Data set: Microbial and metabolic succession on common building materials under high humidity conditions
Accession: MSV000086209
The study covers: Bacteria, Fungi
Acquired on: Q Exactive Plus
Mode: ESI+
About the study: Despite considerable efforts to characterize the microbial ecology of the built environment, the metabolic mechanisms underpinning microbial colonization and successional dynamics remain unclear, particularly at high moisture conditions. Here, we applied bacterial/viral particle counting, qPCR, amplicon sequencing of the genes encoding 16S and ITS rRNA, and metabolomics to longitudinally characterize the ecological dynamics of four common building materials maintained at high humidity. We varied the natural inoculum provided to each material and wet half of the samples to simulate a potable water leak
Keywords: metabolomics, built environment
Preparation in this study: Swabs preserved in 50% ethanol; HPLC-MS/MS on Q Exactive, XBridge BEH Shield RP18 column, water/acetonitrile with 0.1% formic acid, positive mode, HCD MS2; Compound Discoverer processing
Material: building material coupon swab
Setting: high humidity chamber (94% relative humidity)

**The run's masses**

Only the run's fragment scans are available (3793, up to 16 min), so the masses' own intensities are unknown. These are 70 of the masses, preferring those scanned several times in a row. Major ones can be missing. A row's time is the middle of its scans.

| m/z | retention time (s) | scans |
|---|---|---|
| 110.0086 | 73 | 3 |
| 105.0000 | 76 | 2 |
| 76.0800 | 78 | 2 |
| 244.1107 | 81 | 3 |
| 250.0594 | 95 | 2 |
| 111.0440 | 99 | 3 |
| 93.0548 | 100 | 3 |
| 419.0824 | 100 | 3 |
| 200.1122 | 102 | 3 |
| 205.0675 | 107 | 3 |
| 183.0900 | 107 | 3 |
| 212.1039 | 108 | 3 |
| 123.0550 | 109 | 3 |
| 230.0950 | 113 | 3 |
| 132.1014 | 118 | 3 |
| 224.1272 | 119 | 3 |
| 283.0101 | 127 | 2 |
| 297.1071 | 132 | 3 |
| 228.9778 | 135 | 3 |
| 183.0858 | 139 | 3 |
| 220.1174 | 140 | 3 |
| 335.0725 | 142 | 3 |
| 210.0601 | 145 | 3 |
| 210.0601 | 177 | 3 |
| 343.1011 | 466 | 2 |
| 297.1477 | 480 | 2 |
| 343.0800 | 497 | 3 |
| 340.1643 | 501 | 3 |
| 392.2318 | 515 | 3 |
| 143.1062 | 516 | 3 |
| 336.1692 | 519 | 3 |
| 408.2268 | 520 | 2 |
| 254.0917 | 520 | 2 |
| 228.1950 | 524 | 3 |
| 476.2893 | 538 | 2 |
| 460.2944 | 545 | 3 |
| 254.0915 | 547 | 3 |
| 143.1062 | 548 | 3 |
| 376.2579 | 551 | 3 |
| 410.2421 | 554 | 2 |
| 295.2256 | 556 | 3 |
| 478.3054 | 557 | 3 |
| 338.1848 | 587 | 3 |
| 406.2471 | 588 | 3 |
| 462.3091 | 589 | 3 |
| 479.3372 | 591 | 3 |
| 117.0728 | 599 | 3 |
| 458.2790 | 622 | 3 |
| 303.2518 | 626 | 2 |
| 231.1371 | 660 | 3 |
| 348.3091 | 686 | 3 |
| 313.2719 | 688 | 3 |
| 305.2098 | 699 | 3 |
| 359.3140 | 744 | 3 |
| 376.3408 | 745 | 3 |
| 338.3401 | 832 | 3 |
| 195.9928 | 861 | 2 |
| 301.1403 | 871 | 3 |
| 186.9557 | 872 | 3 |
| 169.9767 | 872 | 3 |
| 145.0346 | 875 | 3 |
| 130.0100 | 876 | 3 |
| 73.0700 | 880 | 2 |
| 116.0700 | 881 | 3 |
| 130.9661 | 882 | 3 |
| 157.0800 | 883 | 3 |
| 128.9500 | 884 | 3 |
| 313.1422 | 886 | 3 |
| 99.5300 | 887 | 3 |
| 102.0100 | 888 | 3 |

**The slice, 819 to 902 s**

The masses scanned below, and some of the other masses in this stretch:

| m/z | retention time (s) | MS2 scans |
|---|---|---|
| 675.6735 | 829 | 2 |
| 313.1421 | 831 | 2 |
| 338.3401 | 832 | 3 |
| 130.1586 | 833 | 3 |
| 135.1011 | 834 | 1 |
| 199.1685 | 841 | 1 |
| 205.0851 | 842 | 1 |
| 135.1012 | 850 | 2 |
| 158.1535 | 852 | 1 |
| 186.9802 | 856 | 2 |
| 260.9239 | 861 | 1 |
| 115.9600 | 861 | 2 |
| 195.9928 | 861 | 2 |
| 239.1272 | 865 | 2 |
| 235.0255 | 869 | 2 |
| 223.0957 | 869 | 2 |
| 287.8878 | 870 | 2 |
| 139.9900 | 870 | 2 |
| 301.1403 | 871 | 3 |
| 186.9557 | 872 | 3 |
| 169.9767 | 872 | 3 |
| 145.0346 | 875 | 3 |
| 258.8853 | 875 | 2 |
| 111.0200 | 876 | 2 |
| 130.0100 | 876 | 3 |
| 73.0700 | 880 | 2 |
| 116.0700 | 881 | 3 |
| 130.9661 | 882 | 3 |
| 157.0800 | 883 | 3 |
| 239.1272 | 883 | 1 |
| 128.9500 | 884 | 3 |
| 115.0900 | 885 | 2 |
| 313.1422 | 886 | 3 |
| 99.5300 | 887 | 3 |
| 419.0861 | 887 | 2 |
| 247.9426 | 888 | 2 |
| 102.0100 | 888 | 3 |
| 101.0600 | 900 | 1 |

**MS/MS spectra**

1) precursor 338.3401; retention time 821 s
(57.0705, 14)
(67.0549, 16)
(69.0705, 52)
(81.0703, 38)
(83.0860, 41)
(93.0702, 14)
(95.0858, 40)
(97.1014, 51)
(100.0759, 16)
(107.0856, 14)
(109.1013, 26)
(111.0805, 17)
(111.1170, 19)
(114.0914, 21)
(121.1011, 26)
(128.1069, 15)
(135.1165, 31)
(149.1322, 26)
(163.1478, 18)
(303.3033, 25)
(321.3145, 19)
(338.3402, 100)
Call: Composition C22H44NO+; not identified further. (p = 1.00). Likely class: Fatty Acyls. Possibly formed in the source.
Fragment ions:
  338.3402 = precursor
  321.3145 = C22H41O+ (loss of NH3)
  303.3033 = C22H39+ (loss of H2O + NH3)
  163.1478 = C12H19+
  149.1322 = C11H17+
  135.1165 = C10H15+
  128.1069 = C7H14NO+
  121.1011 = C9H13+
  114.0914 = C6H12NO+
  111.1170 = C8H15+
  111.0805 = C7H11O+
  109.1013 = C8H13+
  107.0856 = C8H11+
  100.0759 = C5H10NO+
  97.1014 = C7H13+
  95.0858 = C7H11+
  93.0702 = C7H9+
  83.0860 = C6H11+
  81.0703 = C6H9+
  69.0705 = C5H9+
  67.0549 = C5H7+
  57.0705 = C4H9+

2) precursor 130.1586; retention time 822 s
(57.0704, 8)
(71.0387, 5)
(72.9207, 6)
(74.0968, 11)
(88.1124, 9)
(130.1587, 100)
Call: Composition C8H20N+; not identified further. (p = 1.00). Likely class: Organonitrogen compounds.
Fragment ions:
  130.1587 = precursor
  88.1124 = C5H14N+ (loss of C3H6)
  74.0968 = C4H12N+ (loss of C4H8)
  57.0704 = C4H9+ (loss of C4H11N)

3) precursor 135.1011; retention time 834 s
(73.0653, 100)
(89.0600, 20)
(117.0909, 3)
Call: Composition C6H15O3+; not identified further. (p = 1.00). Likely class: Organooxygen compounds.
Fragment ions:
  89.0600 = C4H9O2+ (loss of C2H6O)
  73.0653 = C4H9O+ (loss of C2H6O2)

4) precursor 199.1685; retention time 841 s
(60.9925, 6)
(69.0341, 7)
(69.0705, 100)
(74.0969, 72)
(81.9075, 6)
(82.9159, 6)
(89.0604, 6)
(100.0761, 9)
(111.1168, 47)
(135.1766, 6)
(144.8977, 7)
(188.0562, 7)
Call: C12H23O2+; most likely C12H22O2 as [M+H]+. No structure assigned. (p = 0.94).
Fragment ions:
  111.1168 = C8H15+ (loss of C4H8O2)
  69.0705 = C5H9+
  69.0341 = C4H5O+

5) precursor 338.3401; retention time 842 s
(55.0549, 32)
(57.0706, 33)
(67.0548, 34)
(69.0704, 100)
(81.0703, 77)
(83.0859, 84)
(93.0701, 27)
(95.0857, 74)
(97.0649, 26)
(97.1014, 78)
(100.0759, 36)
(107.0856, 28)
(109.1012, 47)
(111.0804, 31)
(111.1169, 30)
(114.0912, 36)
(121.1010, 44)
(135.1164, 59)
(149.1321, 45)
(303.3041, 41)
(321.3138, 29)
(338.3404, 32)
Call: [M+H]+ of FA 22:1 amide, C22H43NO; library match, given at the level the spectrum supports.
Fragment ions:
  338.3404 = precursor
  321.3138 = C22H41O+ (loss of NH3)
  303.3041 = C22H39+ (loss of H2O + NH3)
  149.1321 = C11H17+
  135.1164 = C10H15+
  121.1010 = C9H13+
  114.0912 = C6H12NO+
  111.1169 = C8H15+
  111.0804 = C7H11O+
  109.1012 = C8H13+
  107.0856 = C8H11+
  100.0759 = C5H10NO+
  97.1014 = C7H13+
  97.0649 = C6H9O+
  95.0857 = C7H11+
  93.0701 = C7H9+
  83.0859 = C6H11+
  81.0703 = C6H9+
  69.0704 = C5H9+
  67.0548 = C5H7+
  57.0706 = C4H9+
  55.0549 = C4H7+

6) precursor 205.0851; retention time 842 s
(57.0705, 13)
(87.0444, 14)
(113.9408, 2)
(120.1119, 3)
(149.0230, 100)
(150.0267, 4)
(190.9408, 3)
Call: Composition C12H13O3+; not identified further. (p = 1.00).
Fragment ions:
  149.0230 = C8H5O3+ (loss of C4H8)
  87.0444 = C4H7O2+
  57.0705 = C4H9+

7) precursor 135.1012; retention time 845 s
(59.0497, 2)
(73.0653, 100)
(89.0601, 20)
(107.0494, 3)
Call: Composition C6H15O3+; not identified further. (p = 1.00). Likely class: Organooxygen compounds.
Fragment ions:
  89.0601 = C4H9O2+ (loss of C2H6O)
  73.0653 = C4H9O+ (loss of C2H6O2)

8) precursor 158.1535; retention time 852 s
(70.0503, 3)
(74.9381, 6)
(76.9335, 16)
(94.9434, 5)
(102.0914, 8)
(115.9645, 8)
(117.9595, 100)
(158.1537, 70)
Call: Ion formula probably C9H20NO+. Some main peaks are unassigned, so the spectrum may be mixed.

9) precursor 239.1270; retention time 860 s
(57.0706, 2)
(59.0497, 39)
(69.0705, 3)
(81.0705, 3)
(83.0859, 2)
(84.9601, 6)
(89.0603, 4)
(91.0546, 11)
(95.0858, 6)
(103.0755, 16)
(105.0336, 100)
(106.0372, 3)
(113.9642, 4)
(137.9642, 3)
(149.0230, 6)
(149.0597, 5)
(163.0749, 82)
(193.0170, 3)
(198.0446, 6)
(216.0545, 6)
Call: C13H19O4+; most likely C13H18O4 as [M+H]+. No structure assigned. (p = 0.98).
Possible structures for C13H18O4 [M+H]+ (probability):
  2-[2-(2-methoxyethoxy)ethoxy]-1-phenylethanone, COCCOCCOCC(=O)c1ccccc1 (14%)
  1-(2-hydroxypropoxy)propan-2-yl benzoate, CC(O)COCC(C)OC(=O)c1ccccc1 (9%)
  none of these (77%)
Fragment ions:
  163.0749 = C10H11O2+ (loss of C3H8O2)
  149.0597 = C9H9O2+ (loss of C4H10O2)
  105.0336 = C7H5O+
  103.0755 = C5H11O2+
  95.0858 = C7H11+
  91.0546 = C7H7+
  89.0603 = C4H9O2+
  59.0497 = C3H7O+

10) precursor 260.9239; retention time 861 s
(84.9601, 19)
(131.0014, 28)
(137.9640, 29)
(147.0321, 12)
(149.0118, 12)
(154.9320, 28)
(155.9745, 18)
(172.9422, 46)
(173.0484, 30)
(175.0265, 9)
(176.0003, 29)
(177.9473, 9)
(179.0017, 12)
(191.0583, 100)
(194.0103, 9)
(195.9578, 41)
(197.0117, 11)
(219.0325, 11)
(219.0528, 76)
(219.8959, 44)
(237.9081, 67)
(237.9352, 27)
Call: Unassigned.

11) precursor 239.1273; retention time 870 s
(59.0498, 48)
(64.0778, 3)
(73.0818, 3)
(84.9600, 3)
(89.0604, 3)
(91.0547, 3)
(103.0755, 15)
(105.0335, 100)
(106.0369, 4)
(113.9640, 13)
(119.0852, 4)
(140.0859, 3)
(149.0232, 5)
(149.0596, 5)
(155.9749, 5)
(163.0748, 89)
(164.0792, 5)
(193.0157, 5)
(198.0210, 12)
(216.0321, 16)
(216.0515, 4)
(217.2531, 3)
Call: C13H19O4+; most likely C13H18O4 as [M+H]+. No structure assigned. (p = 0.97).
Possible structures for C13H18O4 [M+H]+ (probability):
  2-[2-(2-methoxyethoxy)ethoxy]-1-phenylethanone, COCCOCCOCC(=O)c1ccccc1 (14%)
  1-(2-hydroxypropoxy)propan-2-yl benzoate, CC(O)COCC(C)OC(=O)c1ccccc1 (9%)
  none of these (77%)
Fragment ions:
  163.0748 = C10H11O2+ (loss of C3H8O2)
  149.0596 = C9H9O2+ (loss of C4H10O2)
  119.0852 = C9H11+
  105.0335 = C7H5O+
  103.0755 = C5H11O2+
  59.0498 = C3H7O+

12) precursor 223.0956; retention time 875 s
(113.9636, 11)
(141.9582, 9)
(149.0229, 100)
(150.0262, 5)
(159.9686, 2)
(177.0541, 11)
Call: C12H14O4, seen as [M+H]+; assigned to Diethyl phthalate, CCOC(=O)c1ccccc1C(=O)OCC. (p = 0.94). Likely class: Benzene and substituted derivatives.
Possible structures for C12H14O4 [M+H]+ (probability):
  Diethyl phthalate, CCOC(=O)c1ccccc1C(=O)OCC (94%)
  none of these (6%)
Fragment ions:
  177.0541 = C10H9O3+ (loss of C2H6O)
  149.0229 = C8H5O3+ (loss of C4H10O)

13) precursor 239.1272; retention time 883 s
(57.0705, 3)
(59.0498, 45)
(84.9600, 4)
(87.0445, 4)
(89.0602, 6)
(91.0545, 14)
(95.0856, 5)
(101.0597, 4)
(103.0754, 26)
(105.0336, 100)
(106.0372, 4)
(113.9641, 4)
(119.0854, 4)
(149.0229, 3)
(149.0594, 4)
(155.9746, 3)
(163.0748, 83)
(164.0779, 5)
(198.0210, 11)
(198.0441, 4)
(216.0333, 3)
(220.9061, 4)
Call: C13H19O4+; most likely C13H18O4 as [M+H]+. No structure assigned. (p = 0.97).
Possible structures for C13H18O4 [M+H]+ (probability):
  2-[2-(2-methoxyethoxy)ethoxy]-1-phenylethanone, COCCOCCOCC(=O)c1ccccc1 (14%)
  1-(2-hydroxypropoxy)propan-2-yl benzoate, CC(O)COCC(C)OC(=O)c1ccccc1 (9%)
  none of these (77%)
Fragment ions:
  163.0748 = C10H11O2+ (loss of C3H8O2)
  149.0594 = C9H9O2+ (loss of C4H10O2)
  119.0854 = C9H11+
  105.0336 = C7H5O+
  103.0754 = C5H11O2+
  95.0856 = C7H11+
  91.0545 = C7H7+
  89.0602 = C4H9O2+
  59.0498 = C3H7O+

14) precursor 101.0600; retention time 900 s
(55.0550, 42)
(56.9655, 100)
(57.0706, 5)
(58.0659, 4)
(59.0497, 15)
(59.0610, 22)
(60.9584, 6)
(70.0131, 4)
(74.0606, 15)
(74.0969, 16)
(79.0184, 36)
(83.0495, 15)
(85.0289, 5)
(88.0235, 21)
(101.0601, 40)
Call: C5H9O2+; most likely C5H8O2 as [M+H]+. No structure assigned. Some main peaks are unassigned, so the spectrum may be mixed.

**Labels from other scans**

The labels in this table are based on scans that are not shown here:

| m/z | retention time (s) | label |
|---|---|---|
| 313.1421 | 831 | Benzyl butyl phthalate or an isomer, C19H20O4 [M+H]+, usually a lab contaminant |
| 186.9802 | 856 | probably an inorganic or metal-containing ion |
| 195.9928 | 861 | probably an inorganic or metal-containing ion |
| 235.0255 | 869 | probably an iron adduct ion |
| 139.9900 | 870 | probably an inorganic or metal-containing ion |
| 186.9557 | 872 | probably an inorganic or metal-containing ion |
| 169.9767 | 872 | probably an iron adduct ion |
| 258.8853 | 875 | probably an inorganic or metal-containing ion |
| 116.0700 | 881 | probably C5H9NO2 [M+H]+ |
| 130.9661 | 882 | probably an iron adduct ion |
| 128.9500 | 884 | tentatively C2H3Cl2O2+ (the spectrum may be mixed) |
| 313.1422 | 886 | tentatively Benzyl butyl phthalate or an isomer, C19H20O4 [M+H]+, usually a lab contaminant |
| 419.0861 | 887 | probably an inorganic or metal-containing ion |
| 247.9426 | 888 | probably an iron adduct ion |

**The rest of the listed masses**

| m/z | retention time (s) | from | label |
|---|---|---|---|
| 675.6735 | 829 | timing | probably [2M+H]+ of the molecule that gives 338.3401 (putatively FA 22:1 amide), usually a lab contaminant |
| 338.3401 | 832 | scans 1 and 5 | putatively FA 22:1 amide, C22H43NO [M+H]+, usually a lab contaminant |
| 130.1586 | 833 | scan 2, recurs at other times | C8H20N+ (perhaps background, or a peak's tail) |
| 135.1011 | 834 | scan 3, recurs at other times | C6H15O3+ (perhaps background, or a peak's tail) |
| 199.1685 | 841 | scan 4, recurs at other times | probably C12H22O2 [M+H]+ (perhaps background, or a peak's tail) |
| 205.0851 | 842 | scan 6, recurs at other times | C12H13O3+ (perhaps background, or a peak's tail) |
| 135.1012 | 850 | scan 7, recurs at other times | C6H15O3+ (perhaps background, or a peak's tail) |
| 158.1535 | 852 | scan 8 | tentatively C9H20NO+ (the spectrum may be mixed) |
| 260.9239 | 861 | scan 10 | unlabelled |
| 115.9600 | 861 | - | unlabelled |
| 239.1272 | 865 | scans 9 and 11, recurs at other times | probably C13H18O4 [M+H]+ (perhaps background, or a peak's tail) |
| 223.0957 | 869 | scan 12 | Diethyl phthalate, C12H14O4 [M+H]+, usually a lab contaminant |
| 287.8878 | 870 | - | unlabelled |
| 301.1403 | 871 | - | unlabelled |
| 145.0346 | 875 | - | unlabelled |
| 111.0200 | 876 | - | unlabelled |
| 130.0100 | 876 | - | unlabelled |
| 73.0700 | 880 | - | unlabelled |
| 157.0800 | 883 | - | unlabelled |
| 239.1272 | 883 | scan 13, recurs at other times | probably C13H18O4 [M+H]+ (perhaps background, or a peak's tail) |
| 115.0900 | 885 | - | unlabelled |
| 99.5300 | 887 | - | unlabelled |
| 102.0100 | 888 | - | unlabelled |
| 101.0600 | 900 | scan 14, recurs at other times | probably C5H8O2 [M+H]+ (the spectrum may be mixed) (perhaps background, or a peak's tail) |

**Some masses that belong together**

- At 832 s, 2 masses probably come from one molecule, putatively FA 22:1 amide (C22H43NO), usually a lab contaminant: 338.3401 [M+H]+ and 675.6735 [2M+H]+.